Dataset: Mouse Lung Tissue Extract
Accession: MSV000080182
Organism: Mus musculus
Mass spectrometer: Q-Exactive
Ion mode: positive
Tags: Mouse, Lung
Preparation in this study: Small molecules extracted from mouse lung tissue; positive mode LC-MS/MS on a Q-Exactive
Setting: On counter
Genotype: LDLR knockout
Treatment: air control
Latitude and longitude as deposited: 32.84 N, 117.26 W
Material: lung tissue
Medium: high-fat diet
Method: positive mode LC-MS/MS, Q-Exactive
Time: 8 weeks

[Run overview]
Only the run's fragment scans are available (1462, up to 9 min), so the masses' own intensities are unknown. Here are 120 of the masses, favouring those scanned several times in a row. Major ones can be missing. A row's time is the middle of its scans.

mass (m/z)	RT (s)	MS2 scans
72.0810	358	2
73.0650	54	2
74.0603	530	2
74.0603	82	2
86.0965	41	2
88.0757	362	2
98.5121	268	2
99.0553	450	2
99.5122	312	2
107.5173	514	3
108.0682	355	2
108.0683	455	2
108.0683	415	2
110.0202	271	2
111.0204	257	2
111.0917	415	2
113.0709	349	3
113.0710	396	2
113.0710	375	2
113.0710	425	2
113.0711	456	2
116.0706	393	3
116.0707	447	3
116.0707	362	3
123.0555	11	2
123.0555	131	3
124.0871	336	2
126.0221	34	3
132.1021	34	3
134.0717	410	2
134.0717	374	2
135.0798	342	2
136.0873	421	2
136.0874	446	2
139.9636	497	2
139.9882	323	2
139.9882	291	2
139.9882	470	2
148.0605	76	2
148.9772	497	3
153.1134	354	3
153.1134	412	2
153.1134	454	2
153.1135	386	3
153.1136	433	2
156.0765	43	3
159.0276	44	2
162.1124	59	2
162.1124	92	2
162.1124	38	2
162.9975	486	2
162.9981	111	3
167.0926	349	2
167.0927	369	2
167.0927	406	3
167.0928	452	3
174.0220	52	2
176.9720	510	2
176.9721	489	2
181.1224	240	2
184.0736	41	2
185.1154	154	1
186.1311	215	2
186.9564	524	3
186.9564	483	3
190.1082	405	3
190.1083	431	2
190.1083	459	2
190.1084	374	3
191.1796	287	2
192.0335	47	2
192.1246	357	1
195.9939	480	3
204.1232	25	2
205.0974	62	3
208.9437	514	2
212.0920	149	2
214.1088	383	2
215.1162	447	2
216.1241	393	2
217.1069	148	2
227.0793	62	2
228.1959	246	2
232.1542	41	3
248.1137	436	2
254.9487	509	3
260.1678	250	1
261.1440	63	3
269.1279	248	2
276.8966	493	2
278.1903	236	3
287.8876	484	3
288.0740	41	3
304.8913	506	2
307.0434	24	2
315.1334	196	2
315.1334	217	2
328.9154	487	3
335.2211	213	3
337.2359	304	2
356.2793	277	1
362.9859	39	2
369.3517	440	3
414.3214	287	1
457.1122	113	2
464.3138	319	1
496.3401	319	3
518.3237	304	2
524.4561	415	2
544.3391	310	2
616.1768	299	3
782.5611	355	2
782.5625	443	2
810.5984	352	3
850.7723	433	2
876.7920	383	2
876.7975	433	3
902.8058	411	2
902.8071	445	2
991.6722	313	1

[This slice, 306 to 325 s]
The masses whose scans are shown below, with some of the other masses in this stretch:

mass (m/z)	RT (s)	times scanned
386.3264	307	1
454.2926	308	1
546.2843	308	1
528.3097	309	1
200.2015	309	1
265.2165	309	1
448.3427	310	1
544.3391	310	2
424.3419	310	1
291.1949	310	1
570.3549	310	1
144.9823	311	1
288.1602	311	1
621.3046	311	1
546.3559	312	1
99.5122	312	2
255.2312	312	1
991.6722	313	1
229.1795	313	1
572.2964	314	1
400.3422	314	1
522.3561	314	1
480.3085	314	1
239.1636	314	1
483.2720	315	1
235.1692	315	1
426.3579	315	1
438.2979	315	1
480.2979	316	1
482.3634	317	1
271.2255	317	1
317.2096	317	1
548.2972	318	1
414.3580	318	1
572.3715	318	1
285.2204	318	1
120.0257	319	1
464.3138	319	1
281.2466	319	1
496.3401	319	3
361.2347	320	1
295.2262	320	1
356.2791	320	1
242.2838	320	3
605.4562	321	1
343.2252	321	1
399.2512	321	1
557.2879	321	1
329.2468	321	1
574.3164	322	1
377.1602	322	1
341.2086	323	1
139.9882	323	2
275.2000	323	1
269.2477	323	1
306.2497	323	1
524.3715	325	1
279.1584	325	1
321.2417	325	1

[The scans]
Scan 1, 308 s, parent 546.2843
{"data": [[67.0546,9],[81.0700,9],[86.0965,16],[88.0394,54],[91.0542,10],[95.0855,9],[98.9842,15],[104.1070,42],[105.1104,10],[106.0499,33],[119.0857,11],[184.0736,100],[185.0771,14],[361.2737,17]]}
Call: Tentatively the lipid LPS 20:4 (C26H44NO9P, [M+H]+). Estimated probability 0.63.
Peaks:
361.2737 C23H37O3+ (C3H8NO6P lost)
184.0736 C5H15NO4P+
119.0857 C9H11+
106.0499 C3H8NO3+
104.1070 C5H14NO+
98.9842 H4O4P+
95.0855 C7H11+
91.0542 C7H7+
88.0394 C3H6NO2+
86.0965 C5H12N+
81.0700 C6H9+
67.0546 C5H7+

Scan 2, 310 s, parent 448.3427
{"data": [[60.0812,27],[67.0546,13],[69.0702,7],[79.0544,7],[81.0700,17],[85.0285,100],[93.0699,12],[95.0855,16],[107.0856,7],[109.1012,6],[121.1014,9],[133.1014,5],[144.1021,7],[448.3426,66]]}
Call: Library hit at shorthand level: CAR 20:4 | C27H45NO4 | [M+H]+. Double-bond position and branching are not determined.
Peaks:
448.3426 C27H46NO4+ (precursor)
144.1021 C7H14NO2+
133.1014 C10H13+
121.1014 C9H13+
109.1012 C8H13+
107.0856 C8H11+
95.0855 C7H11+
93.0699 C7H9+
85.0285 C4H5O2+
81.0700 C6H9+
79.0544 C6H7+
69.0702 C5H9+
67.0546 C5H7+
60.0812 C3H10N+

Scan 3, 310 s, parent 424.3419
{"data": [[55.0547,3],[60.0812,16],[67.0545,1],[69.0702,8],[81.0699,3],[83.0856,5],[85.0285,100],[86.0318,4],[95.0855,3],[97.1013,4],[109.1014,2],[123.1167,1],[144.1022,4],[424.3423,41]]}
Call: The ion is C25H46NO4+. Estimated probability 1.00.
Peaks:
424.3423 C25H46NO4+ (precursor)
85.0285 C4H5O2+
83.0856 C6H11+
69.0702 C5H9+
60.0812 C3H10N+

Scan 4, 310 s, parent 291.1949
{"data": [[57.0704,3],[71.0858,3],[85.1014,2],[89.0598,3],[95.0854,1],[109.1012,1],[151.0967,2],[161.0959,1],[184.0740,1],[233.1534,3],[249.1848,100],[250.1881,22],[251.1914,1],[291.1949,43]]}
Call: The ion is C18H27O3+. Estimated probability 0.98.
Peaks:
291.1949 C18H27O3+ (precursor)
249.1848 C16H25O2+ (C2H2O lost)

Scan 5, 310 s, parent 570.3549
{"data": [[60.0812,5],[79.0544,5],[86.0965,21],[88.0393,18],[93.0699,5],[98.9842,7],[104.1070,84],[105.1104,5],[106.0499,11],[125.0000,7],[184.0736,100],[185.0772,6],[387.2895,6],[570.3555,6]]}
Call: lysophosphatidylcholine; LPC 22:5; C30H52NO7P; [M+H]+.
Peaks:
570.3555 C30H53NO7P+ (precursor)
387.2895 C25H39O3+ (C5H14NO4P lost)
184.0736 C5H15NO4P+
125.0000 C2H6O4P+
106.0499 C3H8NO3+
104.1070 C5H14NO+
98.9842 H4O4P+
93.0699 C7H9+
88.0393 C3H6NO2+
86.0965 C5H12N+
79.0544 C6H7+
60.0812 C3H10N+

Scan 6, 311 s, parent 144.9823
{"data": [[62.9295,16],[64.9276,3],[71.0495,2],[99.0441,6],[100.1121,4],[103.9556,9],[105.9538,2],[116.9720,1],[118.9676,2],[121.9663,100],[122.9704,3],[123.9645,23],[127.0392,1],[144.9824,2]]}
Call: Reads as inorganic or metal-containing ion. Estimated probability 0.80.

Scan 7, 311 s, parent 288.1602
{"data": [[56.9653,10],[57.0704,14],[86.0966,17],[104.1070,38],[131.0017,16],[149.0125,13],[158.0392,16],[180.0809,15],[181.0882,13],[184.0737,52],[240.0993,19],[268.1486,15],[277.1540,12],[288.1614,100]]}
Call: Small ions: 104.1070 C5H14NO+, 86.0966 C5H12N+, 57.0704 C4H9+. Often a marker: 104.1070 (choline); isomers are possible. No formula scored well. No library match.

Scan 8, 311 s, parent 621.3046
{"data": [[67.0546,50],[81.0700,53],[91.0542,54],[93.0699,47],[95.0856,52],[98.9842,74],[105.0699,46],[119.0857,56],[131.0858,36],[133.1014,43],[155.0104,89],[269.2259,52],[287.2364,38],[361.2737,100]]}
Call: Tentatively the lipid LPI 20:4 (C29H49O12P, [M+H]+). Estimated probability 0.64.
Peaks:
361.2737 C23H37O3+
287.2364 C20H31O+
269.2259 C20H29+
155.0104 C3H8O5P+
133.1014 C10H13+
131.0858 C10H11+
119.0857 C9H11+
105.0699 C8H9+
98.9842 H4O4P+
95.0856 C7H11+
93.0699 C7H9+
91.0542 C7H7+
81.0700 C6H9+
67.0546 C5H7+

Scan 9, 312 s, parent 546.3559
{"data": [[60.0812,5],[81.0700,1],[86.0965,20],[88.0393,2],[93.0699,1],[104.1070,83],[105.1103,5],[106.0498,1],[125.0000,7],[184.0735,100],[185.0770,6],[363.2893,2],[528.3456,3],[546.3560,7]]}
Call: Level 3: LPC 20:3 | C28H52NO7P | [M+H]+. Double-bond position and branching are not determined.
Peaks:
546.3560 C28H53NO7P+ (precursor)
184.0735 C5H15NO4P+
125.0000 C2H6O4P+
104.1070 C5H14NO+
86.0965 C5H12N+
60.0812 C3H10N+

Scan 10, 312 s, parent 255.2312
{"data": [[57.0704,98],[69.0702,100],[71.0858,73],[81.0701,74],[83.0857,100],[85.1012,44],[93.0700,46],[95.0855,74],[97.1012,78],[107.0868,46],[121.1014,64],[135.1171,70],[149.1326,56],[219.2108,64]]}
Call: The ion is C16H31O2+. Estimated probability 1.00.
Peaks:
219.2108 C16H27+ (2 H2O lost)
135.1171 C10H15+
121.1014 C9H13+
97.1012 C7H13+ (C9H18O2 lost)
95.0855 C7H11+ (C9H20O2 lost)
93.0700 C7H9+
85.1012 C6H13+ (C10H18O2 lost)
83.0857 C6H11+ (C10H20O2 lost)
81.0701 C6H9+ (C10H22O2 lost)
71.0858 C5H11+ (C11H20O2 lost)
69.0702 C5H9+ (C11H22O2 lost)
57.0704 C4H9+ (C12H22O2 lost)

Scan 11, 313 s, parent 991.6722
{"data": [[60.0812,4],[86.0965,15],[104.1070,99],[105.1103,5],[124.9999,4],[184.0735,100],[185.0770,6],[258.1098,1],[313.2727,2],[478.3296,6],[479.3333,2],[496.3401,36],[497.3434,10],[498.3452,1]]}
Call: The ion is C48H101N2O14P2+. Estimated probability 0.98. Class: Glycerophospholipids.
Peaks:
184.0735 C5H15NO4P+
124.9999 C2H6O4P+
104.1070 C5H14NO+
86.0965 C5H12N+
60.0812 C3H10N+

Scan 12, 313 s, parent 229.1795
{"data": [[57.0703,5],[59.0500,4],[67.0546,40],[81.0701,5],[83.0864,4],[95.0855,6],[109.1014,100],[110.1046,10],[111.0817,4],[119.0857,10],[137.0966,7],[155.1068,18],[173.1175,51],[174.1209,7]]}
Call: Likely formula C13H24O3 ([M+H]+, ion C13H25O3+). Estimated probability 0.96.
Chance of each structure for C13H24O3 [M+H]+:
butyl 8-oxononanoate, CCCCOC(=O)CCCCCCC(C)=O, p=0.11
5-(butoxymethyl)-3-butyloxolan-2-one, CCCCOCC1CC(CCCC)C(=O)O1, p=0.03
none of these, p=0.86
Peaks:
173.1175 C9H17O3+ (C4H8 lost)
155.1068 C9H15O2+ (C4H10O lost)
119.0857 C9H11+
109.1014 C8H13+ (C5H12O3 lost)
95.0855 C7H11+ (C6H14O3 lost)
81.0701 C6H9+ (C7H16O3 lost)
67.0546 C5H7+ (C8H18O3 lost)
57.0703 C4H9+ (C9H16O3 lost)

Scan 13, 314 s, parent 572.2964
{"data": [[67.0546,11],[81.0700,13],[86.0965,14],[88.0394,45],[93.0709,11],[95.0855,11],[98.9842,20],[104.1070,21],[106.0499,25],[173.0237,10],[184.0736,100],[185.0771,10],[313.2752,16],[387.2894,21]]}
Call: Probably LPS 22:5, C28H46NO9P, as [M+H]+. Estimated probability 0.71.
Peaks:
387.2894 C25H39O3+ (C3H8NO6P lost)
313.2752 C19H37O3+
184.0736 C5H15NO4P+
106.0499 C3H8NO3+
104.1070 C5H14NO+
98.9842 H4O4P+
95.0855 C7H11+
93.0709 C7H9+
88.0394 C3H6NO2+
86.0965 C5H12N+
81.0700 C6H9+
67.0546 C5H7+

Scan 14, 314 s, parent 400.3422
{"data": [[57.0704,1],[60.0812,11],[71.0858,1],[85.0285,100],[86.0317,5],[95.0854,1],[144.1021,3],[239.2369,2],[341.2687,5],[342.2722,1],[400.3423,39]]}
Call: The ion is C23H46NO4+. Estimated probability 1.00.
Peaks:
400.3423 C23H46NO4+ (precursor)
341.2687 C20H37O4+ (C3H9N lost)
85.0285 C4H5O2+
60.0812 C3H10N+

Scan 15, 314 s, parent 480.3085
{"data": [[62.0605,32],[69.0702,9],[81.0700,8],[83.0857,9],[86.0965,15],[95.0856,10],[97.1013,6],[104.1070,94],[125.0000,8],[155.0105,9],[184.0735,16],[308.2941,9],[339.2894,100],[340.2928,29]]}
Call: The ion is C23H47NO7P+. Estimated probability 1.00.
Peaks:
339.2894 C21H39O3+ (C2H8NO4P lost)
308.2941 C20H38NO+ (C3H9O6P lost)
184.0735 C5H15NO4P+
155.0105 C3H8O5P+
125.0000 C2H6O4P+
104.1070 C5H14NO+
97.1013 C7H13+
95.0856 C7H11+
86.0965 C5H12N+
83.0857 C6H11+
81.0700 C6H9+
69.0702 C5H9+
62.0605 C2H8NO+

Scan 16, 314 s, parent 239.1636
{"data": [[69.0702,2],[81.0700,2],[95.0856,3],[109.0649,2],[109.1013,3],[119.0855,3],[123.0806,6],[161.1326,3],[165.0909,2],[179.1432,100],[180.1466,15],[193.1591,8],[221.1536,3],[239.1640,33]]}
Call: [M+H]+ of C14H22O3; a weak lead is 3,4-Dimethyl-5-pentyl-2-furanpropanoic acid, CCCCCc1oc(CCC(=O)O)c(C)c1C or something close to it. Estimated probability 0.56.
Chance of each structure for C14H22O3 [M+H]+:
3,4-Dimethyl-5-pentyl-2-furanpropanoic acid, CCCCCc1oc(CCC(=O)O)c(C)c1C, p=0.43
none of these, p=0.57
Peaks:
239.1640 C14H23O3+ (precursor)
193.1591 C13H21O+ (CH2O2 lost)
179.1432 C12H19O+ (C2H4O2 lost)
123.0806 C8H11O+ (C6H12O2 lost)

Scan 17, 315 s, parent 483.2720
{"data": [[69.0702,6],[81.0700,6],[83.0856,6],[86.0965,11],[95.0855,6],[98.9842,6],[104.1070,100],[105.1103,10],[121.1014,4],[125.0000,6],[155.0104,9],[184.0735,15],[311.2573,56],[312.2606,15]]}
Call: Small ions: 104.1070 C5H14NO+, 95.0855 C7H11+, 86.0965 C5H12N+, 83.0856 C6H11+, 81.0700 C6H9+, 69.0702 C5H9+. Often a marker: 104.1070 (choline); isomers are possible. No formula scored well. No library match.

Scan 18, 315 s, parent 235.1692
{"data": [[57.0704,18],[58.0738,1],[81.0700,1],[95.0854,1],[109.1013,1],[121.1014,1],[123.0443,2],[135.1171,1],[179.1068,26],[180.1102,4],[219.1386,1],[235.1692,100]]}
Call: Likely 3,5-Ditert-butyl-4-hydroxybenzaldehyde, CC(C)(C)c1cc(C=O)cc(C(C)(C)C)c1O (C15H22O2, [M+H]+). Estimated probability 0.88.
Chance of each structure for C15H22O2 [M+H]+:
3,5-Ditert-butyl-4-hydroxybenzaldehyde, CC(C)(C)c1cc(C=O)cc(C(C)(C)C)c1O, p=0.88
3,5-Di-tert-butylsalicylaldehyde, CC(C)(C)c1cc(C=O)c(O)c(C(C)(C)C)c1, p=0.06
none of these, p=0.06
Peaks:
235.1692 C15H23O2+ (precursor)
179.1068 C11H15O2+ (*c1cc(C=O)cc(C(C)(C)C)c1O)
123.0443 C7H7O2+ (C8H16 lost)
57.0704 C4H9+ (*C(C)(C)C)

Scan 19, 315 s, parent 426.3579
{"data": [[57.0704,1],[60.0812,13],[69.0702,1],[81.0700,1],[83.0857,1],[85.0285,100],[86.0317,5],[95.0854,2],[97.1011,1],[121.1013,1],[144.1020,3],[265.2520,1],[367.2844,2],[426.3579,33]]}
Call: The ion is C25H48NO4+. Estimated probability 1.00.
Peaks:
426.3579 C25H48NO4+ (precursor)
85.0285 C4H5O2+
60.0812 C3H10N+

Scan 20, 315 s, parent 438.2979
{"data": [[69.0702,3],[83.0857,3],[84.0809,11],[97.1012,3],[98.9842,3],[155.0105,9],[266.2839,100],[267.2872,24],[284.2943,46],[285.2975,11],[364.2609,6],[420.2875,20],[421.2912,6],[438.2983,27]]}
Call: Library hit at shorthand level: LPE O-16:1 | C21H44NO6P | [M+H]+. The chain is known only by its carbons and double bonds.
Peaks:
438.2983 C21H45NO6P+ (precursor)
420.2875 C21H43NO5P+ (H2O lost)
364.2609 C18H39NO4P+ (C3H6O2 lost)
284.2943 C18H38NO+ (C3H7O5P lost)
266.2839 C18H36N+ (C3H9O6P lost)
155.0105 C3H8O5P+
98.9842 H4O4P+
97.1012 C7H13+
84.0809 C5H10N+
83.0857 C6H11+

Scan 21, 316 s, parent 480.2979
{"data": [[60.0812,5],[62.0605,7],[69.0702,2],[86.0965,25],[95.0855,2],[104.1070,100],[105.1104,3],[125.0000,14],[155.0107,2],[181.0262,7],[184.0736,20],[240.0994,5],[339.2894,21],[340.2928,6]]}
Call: Small ions: 104.1070 C5H14NO+, 86.0965 C5H12N+, 62.0605 C2H8NO+. Often a marker: 104.1070 (choline); isomers are possible. No formula scored well. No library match.

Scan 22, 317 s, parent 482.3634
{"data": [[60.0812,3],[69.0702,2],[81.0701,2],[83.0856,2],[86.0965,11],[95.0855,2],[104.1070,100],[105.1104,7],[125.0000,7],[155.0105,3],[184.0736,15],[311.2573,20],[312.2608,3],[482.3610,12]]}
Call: C24H52NO6P, seen as [M+H]+: LPC O-16:0.
Peaks:
482.3610 C24H53NO6P+ (precursor)
184.0736 C5H15NO4P+
125.0000 C2H6O4P+
104.1070 C5H14NO+
86.0965 C5H12N+
60.0812 C3H10N+

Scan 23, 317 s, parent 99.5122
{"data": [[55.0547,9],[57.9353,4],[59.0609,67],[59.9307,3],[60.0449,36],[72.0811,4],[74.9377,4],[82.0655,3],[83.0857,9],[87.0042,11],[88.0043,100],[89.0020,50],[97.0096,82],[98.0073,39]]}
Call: No formula scored well. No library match.

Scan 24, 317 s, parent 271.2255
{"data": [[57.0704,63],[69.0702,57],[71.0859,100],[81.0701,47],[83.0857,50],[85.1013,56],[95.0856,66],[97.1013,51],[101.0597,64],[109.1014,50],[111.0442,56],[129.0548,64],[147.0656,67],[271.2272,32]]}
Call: The ion is C16H31O3+. Estimated probability 0.98.
Peaks:
271.2272 C16H31O3+ (precursor)
129.0548 C6H9O3+ (C10H22 lost)
111.0442 C6H7O2+
109.1014 C8H13+ (C8H18O3 lost)
101.0597 C5H9O2+ (C11H22O lost)
97.1013 C7H13+ (C9H18O3 lost)
95.0856 C7H11+ (C9H20O3 lost)
85.1013 C6H13+ (C10H18O3 lost)
83.0857 C6H11+ (C10H20O3 lost)
81.0701 C6H9+ (C10H22O3 lost)
71.0859 C5H11+
69.0702 C5H9+
57.0704 C4H9+

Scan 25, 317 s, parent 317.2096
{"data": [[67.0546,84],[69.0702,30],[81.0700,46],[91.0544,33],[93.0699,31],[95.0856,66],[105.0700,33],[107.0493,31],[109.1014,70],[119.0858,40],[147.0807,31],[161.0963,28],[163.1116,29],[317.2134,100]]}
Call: Level 3: C20H28O3 | [M+H]+ | 7-ethenyl-1,4a,7-trimethyl-6-oxo-2,3,4,8,8a,9,10,10a-octahydrophenanthrene-1-carboxylic acid or isomer | C1CC2C(C)(C(=O)O)CCCC2(C)C2=CC(=O)C(C)(C=C)CC12.
Peaks:
317.2134 C20H29O3+ (precursor)
163.1116 C11H15O+ (C9H14O2 lost)
147.0807 C10H11O+ (C10H18O2 lost)
119.0858 C9H11+ (C11H18O3 lost)
109.1014 C8H13+
107.0493 C7H7O+
105.0700 C8H9+
95.0856 C7H11+
93.0699 C7H9+
91.0544 C7H7+
81.0700 C6H9+
69.0702 C5H9+
67.0546 C5H7+

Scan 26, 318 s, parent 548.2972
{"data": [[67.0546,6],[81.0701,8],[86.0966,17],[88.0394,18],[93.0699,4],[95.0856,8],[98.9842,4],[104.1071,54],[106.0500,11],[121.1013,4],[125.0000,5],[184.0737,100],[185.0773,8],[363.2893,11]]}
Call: Tentatively the lipid LPS 20:3 (C26H46NO9P, [M+H]+). Estimated probability 0.53.
Peaks:
363.2893 C23H39O3+ (C3H8NO6P lost)
184.0737 C5H15NO4P+
125.0000 C2H6O4P+
121.1013 C9H13+
106.0500 C3H8NO3+
104.1071 C5H14NO+
98.9842 H4O4P+
95.0856 C7H11+
93.0699 C7H9+
88.0394 C3H6NO2+
86.0966 C5H12N+
81.0701 C6H9+
67.0546 C5H7+

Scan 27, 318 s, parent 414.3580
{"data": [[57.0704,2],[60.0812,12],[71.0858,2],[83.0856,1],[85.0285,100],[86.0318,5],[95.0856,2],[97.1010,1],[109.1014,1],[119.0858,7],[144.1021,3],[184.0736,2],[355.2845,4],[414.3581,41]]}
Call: [M+H]+ of CAR 17:0, C24H47NO4 (rule-based lipid annotation). The spectrum gives chain length, not branching or attachment site.
Peaks:
414.3581 C24H48NO4+ (precursor)
355.2845 C21H39O4+ (C3H9N lost)
119.0858 C9H11+
85.0285 C4H5O2+
60.0812 C3H10N+

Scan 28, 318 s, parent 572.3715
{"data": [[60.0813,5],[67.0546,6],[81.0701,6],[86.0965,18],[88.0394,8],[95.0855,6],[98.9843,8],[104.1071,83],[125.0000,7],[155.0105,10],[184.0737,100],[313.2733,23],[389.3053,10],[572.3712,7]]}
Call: LPC 22:4, C30H54NO7P, [M+H]+; lysophosphatidylcholine by its class-specific fragments. Double-bond position and branching are not determined.
Peaks:
572.3712 C30H55NO7P+ (precursor)
389.3053 C25H41O3+ (C5H14NO4P lost)
313.2733 C19H37O3+
184.0737 C5H15NO4P+
155.0105 C3H8O5P+
125.0000 C2H6O4P+
104.1071 C5H14NO+
98.9843 H4O4P+
95.0855 C7H11+
88.0394 C3H6NO2+
86.0965 C5H12N+
81.0701 C6H9+
67.0546 C5H7+
60.0813 C3H10N+

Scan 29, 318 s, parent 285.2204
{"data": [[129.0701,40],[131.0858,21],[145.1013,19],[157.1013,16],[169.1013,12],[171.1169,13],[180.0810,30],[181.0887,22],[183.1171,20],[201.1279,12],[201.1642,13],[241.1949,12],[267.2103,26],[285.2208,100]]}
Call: Tentative composition C20H29O+. Estimated probability 0.65.
Peaks:
285.2208 C20H29O+ (precursor)
267.2103 C20H27+ (H2O lost)
241.1949 C18H25+ (C2H4O lost)
201.1642 C15H21+ (C5H8O lost)
201.1279 C14H17O+ (C6H12 lost)
183.1171 C14H15+ (C6H14O lost)
171.1169 C13H15+ (C7H14O lost)
169.1013 C13H13+ (C7H16O lost)
157.1013 C12H13+ (C8H16O lost)
145.1013 C11H13+ (C9H16O lost)
131.0858 C10H11+ (C10H18O lost)
129.0701 C10H9+ (C10H20O lost)

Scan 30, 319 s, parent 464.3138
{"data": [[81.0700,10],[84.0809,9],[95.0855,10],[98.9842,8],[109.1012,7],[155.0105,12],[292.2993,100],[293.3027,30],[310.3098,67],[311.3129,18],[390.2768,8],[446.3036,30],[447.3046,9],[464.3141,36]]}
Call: Likely formula C23H46NO6P ([M+H]+, ion C23H47NO6P+). Estimated probability 0.97.
Chance of each structure for C23H46NO6P [M+H]+:
CCCCCC=CCC=CCCCCCCCCNCCOP(=O)(O)OCC(O)CO (in silico), p=0.13
none of these, p=0.87
Peaks:
464.3141 C23H47NO6P+ (precursor)
446.3036 C23H45NO5P+ (H2O lost)
390.2768 C20H41NO4P+ (C3H6O2 lost)
310.3098 C20H40NO+ (C3H7O5P lost)
292.2993 C20H38N+ (C3H9O6P lost)
155.0105 C3H8O5P+
109.1012 C8H13+
98.9842 H4O4P+
95.0855 C7H11+
84.0809 C5H10N+
81.0700 C6H9+

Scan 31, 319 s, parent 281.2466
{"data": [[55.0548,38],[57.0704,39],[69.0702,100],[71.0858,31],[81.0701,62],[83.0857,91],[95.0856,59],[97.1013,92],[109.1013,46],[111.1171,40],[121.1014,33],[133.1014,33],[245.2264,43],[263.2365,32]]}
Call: The ion is C18H33O2+. Estimated probability 1.00.
Peaks:
263.2365 C18H31O+ (H2O lost)
245.2264 C18H29+ (2 H2O lost)
133.1014 C10H13+
121.1014 C9H13+ (C9H20O2 lost)
111.1171 C8H15+ (C10H18O2 lost)
109.1013 C8H13+ (C10H20O2 lost)
97.1013 C7H13+ (C11H20O2 lost)
95.0856 C7H11+ (C11H22O2 lost)
83.0857 C6H11+ (C12H22O2 lost)
81.0701 C6H9+
71.0858 C5H11+
69.0702 C5H9+
57.0704 C4H9+
55.0548 C4H7+

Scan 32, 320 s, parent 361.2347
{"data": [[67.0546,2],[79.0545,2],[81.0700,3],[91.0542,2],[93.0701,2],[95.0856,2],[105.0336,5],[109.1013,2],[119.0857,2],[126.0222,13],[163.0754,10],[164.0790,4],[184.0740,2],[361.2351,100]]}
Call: Tentative composition C20H34NaO4+. Estimated probability 0.69.
Peaks:
361.2351 C20H34NaO4+ (precursor)
163.0754 C10H11O2+
119.0857 C9H11+
109.1013 C8H13+
105.0336 C7H5O+
95.0856 C7H11+
93.0701 C7H9+
91.0542 C7H7+
81.0700 C6H9+
79.0545 C6H7+
67.0546 C5H7+

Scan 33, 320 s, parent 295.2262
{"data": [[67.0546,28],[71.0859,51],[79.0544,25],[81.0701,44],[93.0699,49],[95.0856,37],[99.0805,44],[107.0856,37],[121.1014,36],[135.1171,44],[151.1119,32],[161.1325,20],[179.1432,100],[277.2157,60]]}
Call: Tentatively the lipid FA 18:3;O (C18H30O3, [M+H]+). Estimated probability 0.54.
Peaks:
277.2157 C18H29O2+ (H2O lost)
179.1432 C12H19O+ (C6H12O2 lost)
161.1325 C12H17+ (C6H14O3 lost)
151.1119 C10H15O+ (C8H16O2 lost)
135.1171 C10H15+ (C8H16O3 lost)
121.1014 C9H13+ (C9H18O3 lost)
107.0856 C8H11+ (C10H20O3 lost)
99.0805 C6H11O+ (C12H20O2 lost)
95.0856 C7H11+
93.0699 C7H9+
81.0701 C6H9+
79.0544 C6H7+
71.0859 C5H11+
67.0546 C5H7+

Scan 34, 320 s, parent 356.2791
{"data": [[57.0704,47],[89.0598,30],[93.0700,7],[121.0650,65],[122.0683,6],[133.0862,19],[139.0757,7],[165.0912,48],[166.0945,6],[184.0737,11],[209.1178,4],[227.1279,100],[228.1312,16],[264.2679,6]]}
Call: Likely CC(C)(C)CC(C)(C)c1ccc(OCCOCCOCCO)cc1 (C20H34O4, [M+NH4]+). Estimated probability 0.72.
Chance of each structure for C20H34O4 [M+NH4]+:
CC(C)(C)CC(C)(C)c1ccc(OCCOCCOCCO)cc1, p=0.72
none of these, p=0.28
Peaks:
264.2679 C18H34N+ (C2H4O4 lost)
227.1279 C12H19O4+ (*c1ccc(OCCOCCOCCO)cc1)
165.0912 C10H13O2+
139.0757 C8H11O2+
121.0650 C8H9O+
93.0700 C7H9+
57.0704 C4H9+ (*C(C)(C)C)

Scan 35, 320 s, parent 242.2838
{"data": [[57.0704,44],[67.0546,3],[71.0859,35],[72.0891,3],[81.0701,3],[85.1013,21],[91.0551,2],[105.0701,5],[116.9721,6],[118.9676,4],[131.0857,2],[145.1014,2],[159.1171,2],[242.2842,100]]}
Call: The ion is C16H36N+. Estimated probability 1.00.
Peaks:
242.2842 C16H36N+ (precursor)
85.1013 C6H13+ (C10H23N lost)
71.0859 C5H11+ (C11H25N lost)
57.0704 C4H9+ (C12H27N lost)

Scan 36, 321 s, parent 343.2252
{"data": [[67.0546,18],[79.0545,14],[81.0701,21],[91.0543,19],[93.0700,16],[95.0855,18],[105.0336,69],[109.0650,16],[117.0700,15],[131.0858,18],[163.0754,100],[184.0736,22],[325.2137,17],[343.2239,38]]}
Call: The ion is C22H31O3+. Estimated probability 0.99.
Peaks:
343.2239 C22H31O3+ (precursor)
163.0754 C10H11O2+ (C12H20O lost)
131.0858 C10H11+
117.0700 C9H9+
109.0650 C7H9O+
105.0336 C7H5O+
95.0855 C7H11+
93.0700 C7H9+
91.0543 C7H7+
81.0701 C6H9+
79.0545 C6H7+
67.0546 C5H7+

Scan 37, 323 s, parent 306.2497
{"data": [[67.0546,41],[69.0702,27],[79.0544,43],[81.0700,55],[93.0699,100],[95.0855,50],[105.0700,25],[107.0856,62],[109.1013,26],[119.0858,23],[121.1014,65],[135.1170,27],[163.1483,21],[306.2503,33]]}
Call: Small ions: 109.1013 C8H13+, 105.0700 C8H9+, 95.0855 C7H11+, 93.0699 C7H9+, 81.0700 C6H9+, 79.0544 C6H7+, 69.0702 C5H9+, 67.0546 C5H7+. No formula scored well. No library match.

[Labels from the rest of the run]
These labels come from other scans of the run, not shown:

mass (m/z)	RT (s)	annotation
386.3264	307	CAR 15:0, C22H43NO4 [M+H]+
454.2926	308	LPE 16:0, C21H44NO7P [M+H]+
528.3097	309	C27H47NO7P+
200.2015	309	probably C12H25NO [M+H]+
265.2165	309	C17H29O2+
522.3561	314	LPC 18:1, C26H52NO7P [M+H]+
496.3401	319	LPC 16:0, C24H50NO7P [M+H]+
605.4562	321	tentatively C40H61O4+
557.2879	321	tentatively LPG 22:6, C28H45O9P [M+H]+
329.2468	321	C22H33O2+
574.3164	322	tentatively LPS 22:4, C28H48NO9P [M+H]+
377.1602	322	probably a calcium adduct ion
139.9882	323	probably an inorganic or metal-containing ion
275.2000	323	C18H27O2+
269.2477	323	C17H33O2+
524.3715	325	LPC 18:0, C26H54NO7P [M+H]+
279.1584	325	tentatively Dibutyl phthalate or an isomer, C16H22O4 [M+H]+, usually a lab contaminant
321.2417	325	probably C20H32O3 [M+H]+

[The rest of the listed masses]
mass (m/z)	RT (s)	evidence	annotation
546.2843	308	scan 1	tentatively LPS 20:4, C26H44NO9P [M+H]+
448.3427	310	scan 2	putatively CAR 20:4, C27H45NO4 [M+H]+
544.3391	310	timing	probably [M+Na]+ of the molecule that gives 522.3561 (LPC 18:1)
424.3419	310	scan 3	C25H46NO4+
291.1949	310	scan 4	C18H27O3+
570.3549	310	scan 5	LPC 22:5, C30H52NO7P [M+H]+
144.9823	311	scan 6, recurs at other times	probably an inorganic or metal-containing ion (perhaps background, or a peak's tail)
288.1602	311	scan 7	unknown
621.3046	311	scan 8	tentatively LPI 20:4, C29H49O12P [M+H]+
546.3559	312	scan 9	LPC 20:3, C28H52NO7P [M+H]+
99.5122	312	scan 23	unknown
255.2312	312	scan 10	C16H31O2+
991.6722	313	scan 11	C48H101N2O14P2+
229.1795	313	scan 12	probably C13H24O3 [M+H]+
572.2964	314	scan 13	likely LPS 22:5, C28H46NO9P [M+H]+
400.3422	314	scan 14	C23H46NO4+
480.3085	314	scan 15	C23H47NO7P+
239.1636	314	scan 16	tentatively 3,4-Dimethyl-5-pentyl-2-furanpropanoic acid or an isomer, C14H22O3 [M+H]+
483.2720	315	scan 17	unknown
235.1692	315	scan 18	likely 3,5-Ditert-butyl-4-hydroxybenzaldehyde, C15H22O2 [M+H]+, usually a lab contaminant
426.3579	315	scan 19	C25H48NO4+
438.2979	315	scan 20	putatively LPE O-16:1, C21H44NO6P [M+H]+
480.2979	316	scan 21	unknown
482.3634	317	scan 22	putatively LPC O-16:0, C24H52NO6P [M+H]+
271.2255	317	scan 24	C16H31O3+
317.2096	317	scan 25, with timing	tentatively 7-ethenyl-1,4a,7-trimethyl-6-oxo-2,3,4,8,8a,9,10,10a-octahydrophenanthrene-1-carboxylic acid or an isomer, C20H28O3 [M+H]+, though it may just be [M+Na]+ of the molecule that gives 295.2262 (tentatively FA 18:3;O)
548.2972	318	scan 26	tentatively LPS 20:3, C26H46NO9P [M+H]+
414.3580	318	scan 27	CAR 17:0, C24H47NO4 [M+H]+
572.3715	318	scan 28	LPC 22:4, C30H54NO7P [M+H]+
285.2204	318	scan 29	tentatively C20H29O+
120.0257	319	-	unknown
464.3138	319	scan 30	probably C23H46NO6P [M+H]+
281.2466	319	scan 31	C18H33O2+
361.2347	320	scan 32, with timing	probably [M+Na]+ of the molecule that gives 356.2791 (likely CC(C)(C)CC(C)(C)c1ccc(OCCOCCOCCO)cc1), usually a lab contaminant
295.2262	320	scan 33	tentatively FA 18:3;O, C18H30O3 [M+H]+
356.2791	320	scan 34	likely CC(C)(C)CC(C)(C)c1ccc(OCCOCCOCCO)cc1, C20H34O4 [M+NH4]+, usually a lab contaminant
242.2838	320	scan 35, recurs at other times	C16H36N+ (perhaps background, or a peak's tail)
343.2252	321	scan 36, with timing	C22H31O3+, though it may just be [M+Na]+ of the molecule that gives 321.2417 (C20H32O3)
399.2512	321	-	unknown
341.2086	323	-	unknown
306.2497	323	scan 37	unknown

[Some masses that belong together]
- At 314 s, 2 masses probably come from one molecule, LPC 18:1 (C26H52NO7P): 522.3561 [M+H]+ and 544.3391 [M+Na]+.
- At 320 s, 2 masses probably come from one molecule, likely CC(C)(C)CC(C)(C)c1ccc(OCCOCCOCCO)cc1 (C20H34O4), usually a lab contaminant: 356.2791 [M+NH4]+ and 361.2347 [M+Na]+.